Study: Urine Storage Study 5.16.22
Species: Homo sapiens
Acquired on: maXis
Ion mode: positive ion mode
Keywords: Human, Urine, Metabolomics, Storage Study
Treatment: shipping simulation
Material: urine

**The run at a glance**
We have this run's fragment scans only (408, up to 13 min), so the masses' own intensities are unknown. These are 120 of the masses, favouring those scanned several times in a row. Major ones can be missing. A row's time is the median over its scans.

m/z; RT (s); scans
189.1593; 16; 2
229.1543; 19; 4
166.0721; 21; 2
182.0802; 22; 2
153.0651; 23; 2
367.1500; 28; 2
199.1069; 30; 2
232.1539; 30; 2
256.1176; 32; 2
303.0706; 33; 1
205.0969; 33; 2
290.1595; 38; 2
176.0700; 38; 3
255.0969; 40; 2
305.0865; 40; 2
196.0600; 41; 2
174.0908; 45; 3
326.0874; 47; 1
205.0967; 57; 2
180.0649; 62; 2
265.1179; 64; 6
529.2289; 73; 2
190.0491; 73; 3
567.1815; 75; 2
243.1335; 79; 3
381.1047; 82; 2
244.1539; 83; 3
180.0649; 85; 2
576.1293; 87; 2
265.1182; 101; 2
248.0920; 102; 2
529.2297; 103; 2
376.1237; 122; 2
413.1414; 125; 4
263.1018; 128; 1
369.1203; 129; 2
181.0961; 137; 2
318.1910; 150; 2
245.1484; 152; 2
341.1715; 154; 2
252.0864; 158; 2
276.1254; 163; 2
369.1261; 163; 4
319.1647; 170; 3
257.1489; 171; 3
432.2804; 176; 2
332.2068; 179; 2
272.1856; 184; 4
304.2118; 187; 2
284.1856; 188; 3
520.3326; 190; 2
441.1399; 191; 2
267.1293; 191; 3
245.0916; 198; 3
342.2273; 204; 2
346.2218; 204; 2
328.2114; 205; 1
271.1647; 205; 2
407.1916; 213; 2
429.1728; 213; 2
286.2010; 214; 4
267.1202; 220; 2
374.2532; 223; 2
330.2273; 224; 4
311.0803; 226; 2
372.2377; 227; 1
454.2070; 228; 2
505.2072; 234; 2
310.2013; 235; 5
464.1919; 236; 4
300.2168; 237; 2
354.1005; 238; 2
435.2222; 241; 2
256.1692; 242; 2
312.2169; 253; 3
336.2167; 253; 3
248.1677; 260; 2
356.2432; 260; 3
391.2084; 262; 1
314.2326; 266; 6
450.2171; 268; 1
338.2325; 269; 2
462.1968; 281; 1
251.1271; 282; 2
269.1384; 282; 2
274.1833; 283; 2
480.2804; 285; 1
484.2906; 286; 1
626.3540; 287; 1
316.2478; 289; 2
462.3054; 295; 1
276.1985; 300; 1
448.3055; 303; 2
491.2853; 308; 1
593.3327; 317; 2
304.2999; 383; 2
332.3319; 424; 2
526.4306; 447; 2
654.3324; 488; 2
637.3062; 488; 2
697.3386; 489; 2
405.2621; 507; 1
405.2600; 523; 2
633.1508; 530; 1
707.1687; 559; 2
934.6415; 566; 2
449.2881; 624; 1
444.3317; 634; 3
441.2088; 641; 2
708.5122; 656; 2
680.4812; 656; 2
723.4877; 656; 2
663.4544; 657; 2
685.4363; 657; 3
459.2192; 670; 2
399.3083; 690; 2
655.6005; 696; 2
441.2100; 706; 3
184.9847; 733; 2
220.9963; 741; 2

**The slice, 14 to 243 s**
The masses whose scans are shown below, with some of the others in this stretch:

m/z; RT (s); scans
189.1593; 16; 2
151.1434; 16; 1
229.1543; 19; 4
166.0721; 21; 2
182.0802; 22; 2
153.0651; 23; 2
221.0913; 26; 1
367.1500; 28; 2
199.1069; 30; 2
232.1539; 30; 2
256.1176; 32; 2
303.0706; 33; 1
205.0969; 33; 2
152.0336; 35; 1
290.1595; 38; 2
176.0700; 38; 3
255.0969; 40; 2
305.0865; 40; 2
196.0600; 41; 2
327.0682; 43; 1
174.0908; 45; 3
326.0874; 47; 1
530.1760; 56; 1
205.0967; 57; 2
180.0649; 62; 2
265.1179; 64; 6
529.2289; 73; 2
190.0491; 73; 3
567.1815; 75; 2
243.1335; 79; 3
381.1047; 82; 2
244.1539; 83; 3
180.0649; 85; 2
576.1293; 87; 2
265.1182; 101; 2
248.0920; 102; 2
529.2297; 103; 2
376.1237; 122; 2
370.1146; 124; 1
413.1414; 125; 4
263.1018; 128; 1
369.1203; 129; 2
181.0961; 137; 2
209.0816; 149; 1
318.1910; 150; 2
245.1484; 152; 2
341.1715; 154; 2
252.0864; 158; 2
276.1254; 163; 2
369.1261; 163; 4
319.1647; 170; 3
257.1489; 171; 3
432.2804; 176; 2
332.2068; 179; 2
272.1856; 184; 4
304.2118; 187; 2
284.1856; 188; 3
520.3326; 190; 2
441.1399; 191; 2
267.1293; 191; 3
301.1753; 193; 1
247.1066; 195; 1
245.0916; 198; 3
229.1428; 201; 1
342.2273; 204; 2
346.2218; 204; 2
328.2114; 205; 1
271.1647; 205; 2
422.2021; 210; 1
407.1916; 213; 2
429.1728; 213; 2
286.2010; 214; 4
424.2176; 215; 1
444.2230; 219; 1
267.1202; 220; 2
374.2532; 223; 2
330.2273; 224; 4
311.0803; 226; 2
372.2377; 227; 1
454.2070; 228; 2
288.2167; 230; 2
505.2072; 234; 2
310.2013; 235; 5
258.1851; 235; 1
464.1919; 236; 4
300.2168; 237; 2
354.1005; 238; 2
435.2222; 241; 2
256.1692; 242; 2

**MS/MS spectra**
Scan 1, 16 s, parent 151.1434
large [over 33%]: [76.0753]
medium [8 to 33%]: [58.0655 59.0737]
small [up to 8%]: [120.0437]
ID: The ion is C6H19N2O2+. (p = 1.00). Likely class: Organonitrogen compounds.
Peaks: 58.0655 = C3H8N+ | 76.0753 = C3H10NO+ loss of C3H9NO

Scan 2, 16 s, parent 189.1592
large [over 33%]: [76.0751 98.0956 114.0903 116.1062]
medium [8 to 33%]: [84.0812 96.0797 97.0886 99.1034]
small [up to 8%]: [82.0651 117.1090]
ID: The ion is C9H21N2O2+. (p = 1.00).
Peaks: 76.0751 = C3H10NO+ | 82.0651 = C5H8N+ | 84.0812 = C5H10N+ | 96.0797 = C6H10N+ | 98.0956 = C6H12N+ loss of C3H9NO2 | 114.0903 = C6H12NO+ loss of C3H9NO | 116.1062 = C6H14NO+ loss of C3H7NO

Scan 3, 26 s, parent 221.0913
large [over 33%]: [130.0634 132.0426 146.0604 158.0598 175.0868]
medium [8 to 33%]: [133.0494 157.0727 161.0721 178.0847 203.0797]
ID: Ion C11H13N2O3+, likely [M+H]+ of C11H12N2O3; structure open. (p = 0.94).
Chance of each structure for C11H12N2O3 [M+H]+: Oxindolylalanine, NC(CC1C(=O)Nc2ccccc21)C(=O)O, p=0.45 | 2-amino-3-(5-hydroxy-3H-indol-3-yl)propanoic acid, NC(CC1C=Nc2ccc(O)cc21)C(=O)O, p=0.13 | something else, p=0.42
Peaks: 130.0634 = C9H8N+ loss of C2H5NO3 | 132.0426 = C8H6NO+ loss of C3H7NO2 | 158.0598 = C10H8NO+ loss of CH5NO2 | 175.0868 = C10H11N2O+ loss of CH2O2 | 178.0847 = C10H12NO2+ loss of HNCO | 203.0797 = C11H11N2O2+ loss of H2O

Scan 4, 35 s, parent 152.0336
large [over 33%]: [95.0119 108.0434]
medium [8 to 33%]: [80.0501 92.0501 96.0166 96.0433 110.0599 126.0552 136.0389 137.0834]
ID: The ion is C7H6NO3+. (p = 1.00).
Chance of each structure: N-(2-furoyl)glycine, O=C(O)CNC(=O)c1ccco1 as [M+H-H2O]+, p=0.21 | cyanomethyl furan-3-carboxylate, N#CCOC(=O)c1ccoc1 as [M+H]+, p=0.05 | something else, p=0.74
Peaks: 80.0501 = C5H6N+ loss of C2O3 | 95.0119 = C5H3O2+ loss of C2H3NO | 96.0433 = C5H6NO+ loss of C2O2 | 108.0434 = C6H6NO+ loss of CO2

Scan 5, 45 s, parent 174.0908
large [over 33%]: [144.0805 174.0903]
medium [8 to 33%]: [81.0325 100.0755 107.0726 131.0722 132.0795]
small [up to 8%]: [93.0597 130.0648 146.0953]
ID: The ion is C11H12NO+. (p = 0.98).
Peaks: 81.0325 = C5H5O+ loss of C6H7N | 107.0726 = C7H9N+• | 130.0648 = C9H8N+ loss of C2H4O | 131.0722 = C9H9N+• | 132.0795 = C9H10N+ loss of C2H2O | 144.0805 = C10H10N+ loss of CH2O | 146.0953 = C10H12N+ loss of CO | 174.0903 = precursor

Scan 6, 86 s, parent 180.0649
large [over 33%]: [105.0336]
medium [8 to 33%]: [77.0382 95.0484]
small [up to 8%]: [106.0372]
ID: The ion is C9H10NO3+. (p = 1.00).
Peaks: 77.0382 = C6H5+ | 95.0484 = C6H7O+ loss of C3H3NO2 | 105.0336 = C7H5O+ loss of C2H5NO2

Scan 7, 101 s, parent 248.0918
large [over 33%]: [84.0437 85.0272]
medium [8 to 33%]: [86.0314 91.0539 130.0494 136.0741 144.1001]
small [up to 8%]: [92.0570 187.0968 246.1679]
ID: Ion C13H14NO4+, likely [M+H]+ of C13H13NO4; structure open. (p = 0.74).
Peaks: 84.0437 = C4H6NO+ | 85.0272 = C4H5O2+ | 91.0539 = C7H7+ | 130.0494 = C5H8NO3+ | 136.0741 = C8H10NO+

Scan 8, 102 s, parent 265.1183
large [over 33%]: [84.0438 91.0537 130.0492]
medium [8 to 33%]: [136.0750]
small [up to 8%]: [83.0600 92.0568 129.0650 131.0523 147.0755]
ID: [M+H]+, C13H16N2O4, c1ccccc1CC(=O)NC(CCC(N)=O)C(=O)O, Phenylacetylglutamine [level 2].
Peaks: 83.0600 = C4H7N2+ | 84.0438 = C4H6NO+ | 91.0537 = C7H7+ benzyl/tropylium | 129.0650 = C5H9N2O2+ | 130.0492 = C5H8NO3+ (piece *C(CCC(N)=O)C(=O)O) | 136.0750 = C8H10NO+ (piece *NC(=O)Cc1ccccc1) | 147.0755 = C5H11N2O3+ (piece *NC(CCC(N)=O)C(=O)O)

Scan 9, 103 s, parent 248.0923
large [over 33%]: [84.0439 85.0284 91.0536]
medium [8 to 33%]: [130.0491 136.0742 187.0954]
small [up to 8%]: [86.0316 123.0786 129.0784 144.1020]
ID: Ion C13H14NO4+, likely [M+H]+ of C13H13NO4; structure open. (p = 0.74).
Peaks: 84.0439 = C4H6NO+ | 85.0284 = C4H5O2+ | 91.0536 = C7H7+ | 130.0491 = C5H8NO3+ | 136.0742 = C8H10NO+

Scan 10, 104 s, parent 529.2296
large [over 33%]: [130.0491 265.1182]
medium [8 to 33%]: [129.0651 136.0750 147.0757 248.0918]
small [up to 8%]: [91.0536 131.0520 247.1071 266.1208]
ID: Appears at about the same time as scan 8, and together they fit one molecule, C13H16N2O4, as [M+H]+ there and [2M+H]+ here. So this ion is probably C26H33N4O8+.
Peaks: 91.0536 = C7H7+ | 129.0651 = C5H9N2O2+ | 130.0491 = C5H8NO3+ | 136.0750 = C8H10NO+ | 147.0757 = C5H11N2O3+ | 247.1071 = C13H15N2O3+ | 248.0918 = C13H14NO4+ | 265.1182 = C13H17N2O4+

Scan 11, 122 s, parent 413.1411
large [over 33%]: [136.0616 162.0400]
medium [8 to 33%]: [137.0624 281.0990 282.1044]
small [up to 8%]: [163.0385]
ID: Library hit: N6-Threonylcarbamoyladenosine; C15H20N6O8; [M+H]+; CC(O)C(NC(=O)Nc1ncnc2c1ncn2C1OC(CO)C(O)C1O)C(=O)O. Class: Purine nucleosides.
Peaks: 136.0616 = C5H6N5+ protonated adenine | 162.0400 = C6H4N5O+ | 163.0385 = C9H7O3+

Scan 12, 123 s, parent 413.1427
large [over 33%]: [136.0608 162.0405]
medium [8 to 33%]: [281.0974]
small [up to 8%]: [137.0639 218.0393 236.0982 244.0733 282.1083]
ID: N6-Threonylcarbamoyladenosine, C15H20N6O8, [M+H]+, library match (level 2). SMILES CC(O)C(NC(=O)Nc1ncnc2c1ncn2C1OC(CO)C(O)C1O)C(=O)O. Compound class: Nucleosides, nucleotides, and analogues > Purine nucleosides.
Peaks: 162.0405 = C6H4N5O+ | 281.0974 = C10H13N6O4+ (piece *n1cnc2c(NC(=O)NC(C(=O)O)C(C)O)ncnc21)

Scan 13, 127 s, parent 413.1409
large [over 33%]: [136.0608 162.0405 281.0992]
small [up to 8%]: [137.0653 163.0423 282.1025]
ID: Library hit: N6-Threonylcarbamoyladenosine; C15H20N6O8; [M+H]+; C1(O)C(O)C(CO)OC1n1cnc2c(NC(=O)NC(C(=O)O)C(C)O)ncnc21.
Peaks: 162.0405 = C6H4N5O+

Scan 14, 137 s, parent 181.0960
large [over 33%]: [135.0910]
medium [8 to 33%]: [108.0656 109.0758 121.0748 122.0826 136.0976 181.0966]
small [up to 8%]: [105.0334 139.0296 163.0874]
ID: The ion is C9H13N2O2+. (p = 0.99).
Peaks: 105.0334 = C7H5O+ loss of C2H8N2O | 109.0758 = C6H9N2+ loss of C3H4O2 | 121.0748 = C7H9N2+ loss of C2H4O2 | 122.0826 = C7H10N2+• | 135.0910 = C8H11N2+ loss of CH2O2 | 181.0966 = precursor

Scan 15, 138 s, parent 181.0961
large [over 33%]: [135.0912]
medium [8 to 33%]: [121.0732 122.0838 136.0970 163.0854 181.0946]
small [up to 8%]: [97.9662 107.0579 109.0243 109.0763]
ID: The ion is C9H13N2O2+. (p = 0.99).
Peaks: 109.0763 = C6H9N2+ loss of C3H4O2 | 122.0838 = C7H10N2+• | 135.0912 = C8H11N2+ loss of CH2O2 | 163.0854 = C9H11N2O+ loss of H2O | 181.0946 = precursor

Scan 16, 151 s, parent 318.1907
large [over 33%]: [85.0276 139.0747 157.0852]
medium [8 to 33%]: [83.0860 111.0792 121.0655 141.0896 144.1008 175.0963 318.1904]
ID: CAR 8:1;O2, C15H27NO6, [M+H]+; acylcarnitine by its class-specific fragments.
Peaks: 83.0860 = C6H11+ | 85.0276 = C4H5O2+ | 111.0792 = C7H11O+ | 139.0747 = C8H11O2+ | 141.0896 = C8H13O2+ | 144.1008 = C7H14NO2+ | 157.0852 = C8H13O3+ | 175.0963 = C8H15O4+ | 318.1904 = precursor

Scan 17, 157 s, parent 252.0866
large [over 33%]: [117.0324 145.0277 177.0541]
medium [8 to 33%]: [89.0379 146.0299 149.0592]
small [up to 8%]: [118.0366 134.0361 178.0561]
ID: The ion is C12H14NO5+. (p = 0.99).
Peaks: 89.0379 = C7H5+ | 117.0324 = C8H5O+ | 145.0277 = C9H5O2+ | 149.0592 = C9H9O2+ | 177.0541 = C10H9O3+ loss of C2H5NO2

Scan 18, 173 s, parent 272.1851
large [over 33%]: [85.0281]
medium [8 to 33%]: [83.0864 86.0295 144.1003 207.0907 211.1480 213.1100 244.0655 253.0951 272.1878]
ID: [M+H]+ of CAR 7:1, C14H25NO4 (rule-based lipid annotation). Double-bond position and branching are not determined.
Peaks: 85.0281 = C4H5O2+ | 144.1003 = C7H14NO2+ | 213.1100 = C11H17O4+ loss of C3H9N

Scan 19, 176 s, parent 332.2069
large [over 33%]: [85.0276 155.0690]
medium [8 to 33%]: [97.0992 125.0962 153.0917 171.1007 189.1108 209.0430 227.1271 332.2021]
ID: The ion is C16H30NO6+. (p = 0.95).
Peaks: 85.0276 = C4H5O2+ | 125.0962 = C8H13O+ | 155.0690 = C8H11O3+ | 171.1007 = C9H15O3+ | 189.1108 = C9H17O4+ | 227.1271 = C12H19O4+ | 332.2021 = precursor

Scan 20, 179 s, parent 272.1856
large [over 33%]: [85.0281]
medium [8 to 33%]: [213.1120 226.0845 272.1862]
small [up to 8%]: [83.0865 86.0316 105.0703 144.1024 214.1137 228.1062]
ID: [M+H]+ of CAR 7:1, C14H25NO4 (rule-based lipid annotation).
Peaks: 85.0281 = C4H5O2+ | 105.0703 = C8H9+ | 213.1120 = C11H17O4+ loss of C3H9N | 272.1862 = precursor

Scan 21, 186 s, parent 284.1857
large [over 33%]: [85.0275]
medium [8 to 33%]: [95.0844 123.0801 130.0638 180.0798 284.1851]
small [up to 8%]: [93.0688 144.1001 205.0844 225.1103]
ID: [M+H]+ of CAR 8:2, C15H25NO4 (rule-based lipid annotation). The chain is known only by its carbons and double bonds.
Peaks: 85.0275 = C4H5O2+ | 93.0688 = C7H9+ | 95.0844 = C7H11+ | 123.0801 = C8H11O+ | 130.0638 = C9H8N+ | 144.1001 = C7H14NO2+ | 225.1103 = C12H17O4+ loss of C3H9N | 284.1851 = precursor

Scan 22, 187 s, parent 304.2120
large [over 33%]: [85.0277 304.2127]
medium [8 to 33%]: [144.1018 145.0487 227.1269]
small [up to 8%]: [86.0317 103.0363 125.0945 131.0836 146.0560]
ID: Fragments are those of a acylcarnitine. Mass fits CAR 8:0;O, C15H29NO5, as [M+H]+.
Peaks: 85.0277 = C4H5O2+ | 125.0945 = C8H13O+ | 144.1018 = C7H14NO2+ | 145.0487 = C6H9O4+ | 227.1269 = C12H19O4+ | 304.2127 = precursor

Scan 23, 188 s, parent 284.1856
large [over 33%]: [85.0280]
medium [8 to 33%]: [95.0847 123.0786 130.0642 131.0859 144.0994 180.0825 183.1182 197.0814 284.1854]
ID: The ion is C15H26NO4+. (p = 0.94). Likely class: Fatty Acyls.
Peaks: 85.0280 = C4H5O2+ | 95.0847 = C7H11+ | 130.0642 = C9H8N+ | 131.0859 = C10H11+ | 284.1854 = precursor

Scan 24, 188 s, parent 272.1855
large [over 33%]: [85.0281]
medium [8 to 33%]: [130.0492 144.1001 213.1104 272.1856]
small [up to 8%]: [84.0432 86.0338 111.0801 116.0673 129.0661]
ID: acylcarnitine; CAR 7:1; C14H25NO4; [M+H]+.
Peaks: 84.0432 = C4H6NO+ | 85.0281 = C4H5O2+ | 111.0801 = C7H11O+ | 130.0492 = C5H8NO3+ | 144.1001 = C7H14NO2+ | 213.1104 = C11H17O4+ loss of C3H9N | 272.1856 = precursor

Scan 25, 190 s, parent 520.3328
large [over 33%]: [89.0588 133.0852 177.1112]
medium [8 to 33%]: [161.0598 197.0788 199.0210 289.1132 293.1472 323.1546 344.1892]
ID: [M+NH4]+ of C22H46O12: undecaethylene glycol, OCCOCCOCCOCCOCCOCCOCCOCCOCCOCCOCCO. (p = 0.93). Likely class: Organooxygen compounds.
Chance of each structure for C22H46O12 [M+NH4]+: undecaethylene glycol, OCCOCCOCCOCCOCCOCCOCCOCCOCCOCCOCCO, p=0.93 | something else, p=0.07
Peaks: 89.0588 = C4H9O2+ (piece *CCOCCO) | 133.0852 = C6H13O3+ (piece *CCOCCOCCO) | 161.0598 = C10H9O2+ | 177.1112 = C8H17O4+ (piece *CCOCCOCCOCCO) | 197.0788 = C10H13O4+ | 289.1132 = C9H21O10+ | 344.1892 = C13H30NO9+

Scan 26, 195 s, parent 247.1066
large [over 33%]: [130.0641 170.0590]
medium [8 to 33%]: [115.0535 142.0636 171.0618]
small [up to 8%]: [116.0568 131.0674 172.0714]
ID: The ion is C13H15N2O3+. (p = 0.98).
Peaks: 115.0535 = C9H7+ | 130.0641 = C9H8N+ | 142.0636 = C10H8N+ | 170.0590 = C11H8NO+ loss of C2H7NO2

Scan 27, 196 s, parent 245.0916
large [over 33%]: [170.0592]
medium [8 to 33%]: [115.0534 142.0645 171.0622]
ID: Ion C13H13N2O3+, likely [M+H]+ of C13H12N2O3; structure open. (p = 1.00). Likely class: Carboxylic acids and derivatives.
Peaks: 115.0534 = C9H7+ | 142.0645 = C10H8N+ | 170.0592 = C11H8NO+ loss of C2H5NO2

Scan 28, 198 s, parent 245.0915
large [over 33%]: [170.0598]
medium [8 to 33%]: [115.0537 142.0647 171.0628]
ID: Ion C13H13N2O3+, likely [M+H]+ of C13H12N2O3; structure open. (p = 1.00). Likely class: Carboxylic acids and derivatives.
Peaks: 115.0537 = C9H7+ | 142.0647 = C10H8N+ | 170.0598 = C11H8NO+ loss of C2H5NO2

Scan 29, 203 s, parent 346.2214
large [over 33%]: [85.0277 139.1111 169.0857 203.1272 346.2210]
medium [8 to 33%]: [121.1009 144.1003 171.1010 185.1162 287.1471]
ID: Fragments are those of a acylcarnitine. Mass fits CAR 10:1;O2, C17H31NO6, as [M+H]+. Only the carbons, unsaturation and extra oxygens of the chain are known.
Peaks: 85.0277 = C4H5O2+ | 121.1009 = C9H13+ | 139.1111 = C9H15O+ | 144.1003 = C7H14NO2+ | 169.0857 = C9H13O3+ | 171.1010 = C9H15O3+ | 185.1162 = C10H17O3+ | 203.1272 = C10H19O4+ | 287.1471 = C14H23O6+ loss of C3H9N | 346.2210 = precursor

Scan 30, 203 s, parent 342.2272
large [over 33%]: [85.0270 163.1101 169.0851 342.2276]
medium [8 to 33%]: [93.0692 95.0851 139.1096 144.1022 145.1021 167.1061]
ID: Lipid: CAR 11:2;O (C18H31NO5, [M+H]+).
Peaks: 85.0270 = C4H5O2+ | 93.0692 = C7H9+ | 95.0851 = C7H11+ | 144.1022 = C7H14NO2+ | 163.1101 = C11H15O+ | 167.1061 = C10H15O2+ | 169.0851 = C9H13O3+ | 342.2276 = precursor

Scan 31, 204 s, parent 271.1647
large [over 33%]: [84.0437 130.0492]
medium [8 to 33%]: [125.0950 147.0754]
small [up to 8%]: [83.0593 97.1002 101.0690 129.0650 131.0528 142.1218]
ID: Ion C13H23N2O4+, likely [M+H]+ of C13H22N2O4; structure open. (p = 0.94). Likely class: Carboxylic acids and derivatives.
Peaks: 84.0437 = C4H6NO+ | 97.1002 = C7H13+ | 125.0950 = C8H13O+ | 129.0650 = C5H9N2O2+ | 130.0492 = C5H8NO3+ | 147.0754 = C5H11N2O3+

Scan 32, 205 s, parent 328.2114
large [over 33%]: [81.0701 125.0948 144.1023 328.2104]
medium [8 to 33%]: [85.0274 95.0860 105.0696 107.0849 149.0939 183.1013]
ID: The ion is C17H30NO5+. (p = 0.99).
Peaks: 81.0701 = C6H9+ | 85.0274 = C4H5O2+ | 95.0860 = C7H11+ | 105.0696 = C8H9+ | 107.0849 = C8H11+ | 125.0948 = C8H13O+ | 183.1013 = C10H15O3+ | 328.2104 = precursor

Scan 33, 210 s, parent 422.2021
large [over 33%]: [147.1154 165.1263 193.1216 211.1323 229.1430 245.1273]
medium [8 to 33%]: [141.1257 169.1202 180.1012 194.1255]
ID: Ion C18H32NO10+, likely [M+NH4]+ of C18H28O10; structure open. (p = 0.91).
Peaks: 141.1257 = C9H17O+ | 147.1154 = C11H15+ | 165.1263 = C11H17O+ | 180.1012 = C10H14NO2+ | 193.1216 = C12H17O2+ | 211.1323 = C12H19O3+ | 229.1430 = C12H21O4+

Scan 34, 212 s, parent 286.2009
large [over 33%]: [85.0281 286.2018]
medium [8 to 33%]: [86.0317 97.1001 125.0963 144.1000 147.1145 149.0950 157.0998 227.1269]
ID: CAR 8:1, C15H27NO4, [M+H]+; acylcarnitine by its class-specific fragments.
Peaks: 85.0281 = C4H5O2+ | 97.1001 = C7H13+ | 125.0963 = C8H13O+ | 149.0950 = C10H13O+ | 157.0998 = C12H13+ | 227.1269 = C12H19O4+ loss of C3H9N | 286.2018 = precursor

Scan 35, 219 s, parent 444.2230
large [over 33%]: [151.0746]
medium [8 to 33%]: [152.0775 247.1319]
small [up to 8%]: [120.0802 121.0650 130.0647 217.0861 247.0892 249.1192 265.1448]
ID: Ion C21H34NO9+, likely [M+NH4]+ of C21H30O9; structure open. (p = 0.93).
Chance of each structure for C21H30O9 [M+NH4]+: gamma-CEHC Glc, Cc1c(OC2OC(CO)C(O)C(O)C2O)cc2c(c1C)OC(C)(CCC(=O)O)CC2, p=0.37 | something else, p=0.63
Peaks: 151.0746 = C9H11O2+ | 247.1319 = C15H19O3+

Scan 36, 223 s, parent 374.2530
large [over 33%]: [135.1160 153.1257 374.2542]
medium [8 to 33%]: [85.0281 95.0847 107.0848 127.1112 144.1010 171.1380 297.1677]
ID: [M+H]+ of CAR 12:1;O2, C19H35NO6 (rule-based lipid annotation).
Peaks: 85.0281 = C4H5O2+ | 95.0847 = C7H11+ | 107.0848 = C8H11+ | 127.1112 = C8H15O+ | 135.1160 = C10H15+ | 144.1010 = C7H14NO2+ | 153.1257 = C10H17O+ | 171.1380 = C10H19O2+ | 297.1677 = C16H25O5+ | 374.2542 = precursor

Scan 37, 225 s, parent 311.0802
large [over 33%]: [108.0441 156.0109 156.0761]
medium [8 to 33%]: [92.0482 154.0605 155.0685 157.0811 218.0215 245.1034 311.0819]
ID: [M+H]+ of C12H14N4O4S, probably Sulfadimethoxine, COc1cc(NS(=O)(=O)c2ccc(N)cc2)nc(OC)n1. (p = 0.77).
Chance of each structure for C12H14N4O4S [M+H]+: Sulfadimethoxine, COc1cc(NS(=O)(=O)c2ccc(N)cc2)nc(OC)n1, p=0.77 | sulphamoprine, COc1cc(OC)nc(NS(=O)(=O)c2ccc(N)cc2)n1, p=0.09 | Sulfadoxine, COc1ncnc(NS(=O)(=O)c2ccc(N)cc2)c1OC, p=0.05 | something else, p=0.09
Peaks: 92.0482 = C6H6N+ (piece *c1ccc(N)cc1) | 108.0441 = C6H6NO+ | 154.0605 = C6H8N3O2+ (piece *Nc1cc(OC)nc(OC)n1) | 156.0109 = C6H6NO2S+ (piece *S(=O)(=O)c1ccc(N)cc1) | 156.0761 = C6H10N3O2+ (piece *Nc1cc(OC)nc(OC)n1) | 218.0215 = C6H8N3O4S+ (piece *S(=O)(=O)Nc1cc(OC)nc(OC)n1) | 245.1034 = C12H13N4O2+ loss of H2O2S | 311.0819 = precursor

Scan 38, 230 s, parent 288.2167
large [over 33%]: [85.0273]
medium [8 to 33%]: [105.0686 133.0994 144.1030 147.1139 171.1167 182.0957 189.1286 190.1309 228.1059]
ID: The ion is C15H30NO4+. (p = 0.99). Likely class: Fatty Acyls.
Peaks: 85.0273 = C4H5O2+ | 105.0686 = C8H9+ | 133.0994 = C10H13+ | 171.1167 = C13H15+

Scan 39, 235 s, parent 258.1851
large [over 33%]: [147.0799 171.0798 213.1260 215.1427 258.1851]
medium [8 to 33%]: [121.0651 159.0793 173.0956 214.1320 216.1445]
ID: The ion is C17H24NO+. (p = 1.00). Likely class: Morphinans.
Peaks: 121.0651 = C8H9O+ | 147.0799 = C10H11O+ | 159.0793 = C11H11O+ loss of C6H13N | 171.0798 = C12H11O+ loss of C5H13N | 173.0956 = C12H13O+ loss of C5H11N | 213.1260 = C15H17O+ loss of C2H7N | 215.1427 = C15H19O+ loss of C2H5N | 258.1851 = precursor

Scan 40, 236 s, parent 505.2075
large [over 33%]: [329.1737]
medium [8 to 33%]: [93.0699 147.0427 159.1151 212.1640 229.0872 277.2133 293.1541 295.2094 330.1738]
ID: Ion C26H33O10+, likely [M+H]+ of C26H32O10; structure open. This scan alone may not settle the call. (p = 0.87).
Peaks: 93.0699 = C7H9+ | 147.0427 = C9H7O2+ | 159.1151 = C12H15+ | 277.2133 = C18H29O2+ | 329.1737 = C20H25O4+

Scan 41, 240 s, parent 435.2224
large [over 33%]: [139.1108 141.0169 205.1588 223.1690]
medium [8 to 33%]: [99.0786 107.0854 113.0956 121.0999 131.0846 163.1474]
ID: Ion C20H35O10+, likely [M+H]+ of C20H34O10; structure open. (p = 0.90). Likely class: Fatty Acyls.
Peaks: 107.0854 = C8H11+ | 113.0956 = C7H13O+ | 121.0999 = C9H13+ | 131.0846 = C10H11+ | 139.1108 = C9H15O+ | 141.0169 = C6H5O4+ | 163.1474 = C12H19+ | 205.1588 = C14H21O+ | 223.1690 = C14H23O2+

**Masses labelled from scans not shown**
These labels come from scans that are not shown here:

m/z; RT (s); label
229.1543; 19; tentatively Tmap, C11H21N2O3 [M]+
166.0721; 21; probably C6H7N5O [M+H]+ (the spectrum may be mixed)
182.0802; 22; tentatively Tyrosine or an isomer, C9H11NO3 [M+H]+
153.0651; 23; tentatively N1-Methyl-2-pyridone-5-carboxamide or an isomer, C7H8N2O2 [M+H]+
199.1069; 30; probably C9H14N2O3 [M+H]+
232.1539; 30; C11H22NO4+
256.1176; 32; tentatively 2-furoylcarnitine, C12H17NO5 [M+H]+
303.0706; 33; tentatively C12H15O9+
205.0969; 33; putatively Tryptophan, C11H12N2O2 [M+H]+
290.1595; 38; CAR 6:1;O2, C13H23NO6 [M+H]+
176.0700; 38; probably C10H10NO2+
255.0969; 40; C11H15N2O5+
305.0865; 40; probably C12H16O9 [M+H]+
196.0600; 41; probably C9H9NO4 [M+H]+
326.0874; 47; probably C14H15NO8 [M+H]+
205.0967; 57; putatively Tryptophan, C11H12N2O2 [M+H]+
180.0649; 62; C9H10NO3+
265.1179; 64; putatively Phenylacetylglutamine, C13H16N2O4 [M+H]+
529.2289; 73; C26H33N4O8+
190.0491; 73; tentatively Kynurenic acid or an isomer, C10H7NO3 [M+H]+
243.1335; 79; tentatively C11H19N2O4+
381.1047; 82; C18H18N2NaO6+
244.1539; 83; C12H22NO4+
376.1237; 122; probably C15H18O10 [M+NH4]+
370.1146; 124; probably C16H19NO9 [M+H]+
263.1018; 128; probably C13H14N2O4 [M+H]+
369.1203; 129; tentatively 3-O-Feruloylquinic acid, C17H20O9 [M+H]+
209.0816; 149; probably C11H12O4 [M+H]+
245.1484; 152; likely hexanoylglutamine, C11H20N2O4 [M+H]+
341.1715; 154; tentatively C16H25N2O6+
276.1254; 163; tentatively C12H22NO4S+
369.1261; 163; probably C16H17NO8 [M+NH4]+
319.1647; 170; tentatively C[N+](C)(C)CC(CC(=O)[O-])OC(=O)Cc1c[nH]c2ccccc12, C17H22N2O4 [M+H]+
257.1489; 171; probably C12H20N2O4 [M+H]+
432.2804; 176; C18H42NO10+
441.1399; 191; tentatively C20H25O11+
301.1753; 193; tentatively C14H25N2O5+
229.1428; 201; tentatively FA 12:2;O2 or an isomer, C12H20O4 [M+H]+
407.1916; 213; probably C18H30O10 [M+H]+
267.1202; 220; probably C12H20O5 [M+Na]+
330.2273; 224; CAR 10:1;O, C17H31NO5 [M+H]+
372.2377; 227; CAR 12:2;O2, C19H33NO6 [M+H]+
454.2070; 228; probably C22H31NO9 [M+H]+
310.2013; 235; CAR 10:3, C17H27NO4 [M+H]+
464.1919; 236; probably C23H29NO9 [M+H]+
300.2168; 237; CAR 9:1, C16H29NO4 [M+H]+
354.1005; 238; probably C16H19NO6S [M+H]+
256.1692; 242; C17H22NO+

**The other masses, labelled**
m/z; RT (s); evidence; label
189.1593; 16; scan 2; C9H21N2O2+
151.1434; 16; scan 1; C6H19N2O2+
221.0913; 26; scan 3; probably C11H12N2O3 [M+H]+
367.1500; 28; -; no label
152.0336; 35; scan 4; C7H6NO3+
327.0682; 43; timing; probably [M+Na]+ of the molecule that gives 305.0865 (C12H16O9)
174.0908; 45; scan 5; C11H12NO+
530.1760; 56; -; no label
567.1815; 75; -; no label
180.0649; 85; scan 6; C9H10NO3+
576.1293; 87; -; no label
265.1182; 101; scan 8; putatively Phenylacetylglutamine, C13H16N2O4 [M+H]+
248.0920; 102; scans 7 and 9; probably C13H13NO4 [M+H]+
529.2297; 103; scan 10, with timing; probably [2M+H]+ of the molecule that gives 265.1182 (putatively Phenylacetylglutamine)
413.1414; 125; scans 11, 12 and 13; putatively N6-Threonylcarbamoyladenosine, C15H20N6O8 [M+H]+
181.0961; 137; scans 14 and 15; C9H13N2O2+
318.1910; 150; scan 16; CAR 8:1;O2, C15H27NO6 [M+H]+
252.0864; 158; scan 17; C12H14NO5+
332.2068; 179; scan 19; C16H30NO6+
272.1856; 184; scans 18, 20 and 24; CAR 7:1, C14H25NO4 [M+H]+
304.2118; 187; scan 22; CAR 8:0;O, C15H29NO5 [M+H]+
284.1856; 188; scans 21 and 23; CAR 8:2, C15H25NO4 [M+H]+
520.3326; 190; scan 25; undecaethylene glycol, C22H46O12 [M+NH4]+, usually a lab contaminant
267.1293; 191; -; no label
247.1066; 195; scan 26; C13H15N2O3+
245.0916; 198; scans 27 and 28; probably C13H12N2O3 [M+H]+
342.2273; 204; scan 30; CAR 11:2;O, C18H31NO5 [M+H]+
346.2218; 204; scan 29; CAR 10:1;O2, C17H31NO6 [M+H]+
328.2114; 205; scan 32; C17H30NO5+
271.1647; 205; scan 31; probably C13H22N2O4 [M+H]+
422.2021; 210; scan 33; probably C18H28O10 [M+NH4]+
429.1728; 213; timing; probably [M+Na]+ of the molecule that gives 407.1916 (C18H30O10)
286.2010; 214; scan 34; CAR 8:1, C15H27NO4 [M+H]+
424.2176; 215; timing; probably [M+NH4]+ of the molecule that gives 407.1916 (C18H30O10)
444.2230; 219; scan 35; probably C21H30O9 [M+NH4]+
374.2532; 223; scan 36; CAR 12:1;O2, C19H35NO6 [M+H]+
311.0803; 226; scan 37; likely Sulfadimethoxine, C12H14N4O4S [M+H]+, often an added standard
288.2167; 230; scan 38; C15H30NO4+
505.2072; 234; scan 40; probably C26H32O10 [M+H]+
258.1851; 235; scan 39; C17H24NO+
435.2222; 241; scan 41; probably C20H34O10 [M+H]+

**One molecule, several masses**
- At 40 s, 2 masses probably come from one molecule, C12H16O9: 305.0865 [M+H]+ and 327.0682 [M+Na]+.
- At 101 s, 2 masses probably come from one molecule, putatively Phenylacetylglutamine (C13H16N2O4): 265.1182 [M+H]+ and 529.2297 [2M+H]+.
- At 213 s, 3 masses probably come from one molecule, C18H30O10: 407.1916 [M+H]+, 429.1728 [M+Na]+ and 424.2176 [M+NH4]+.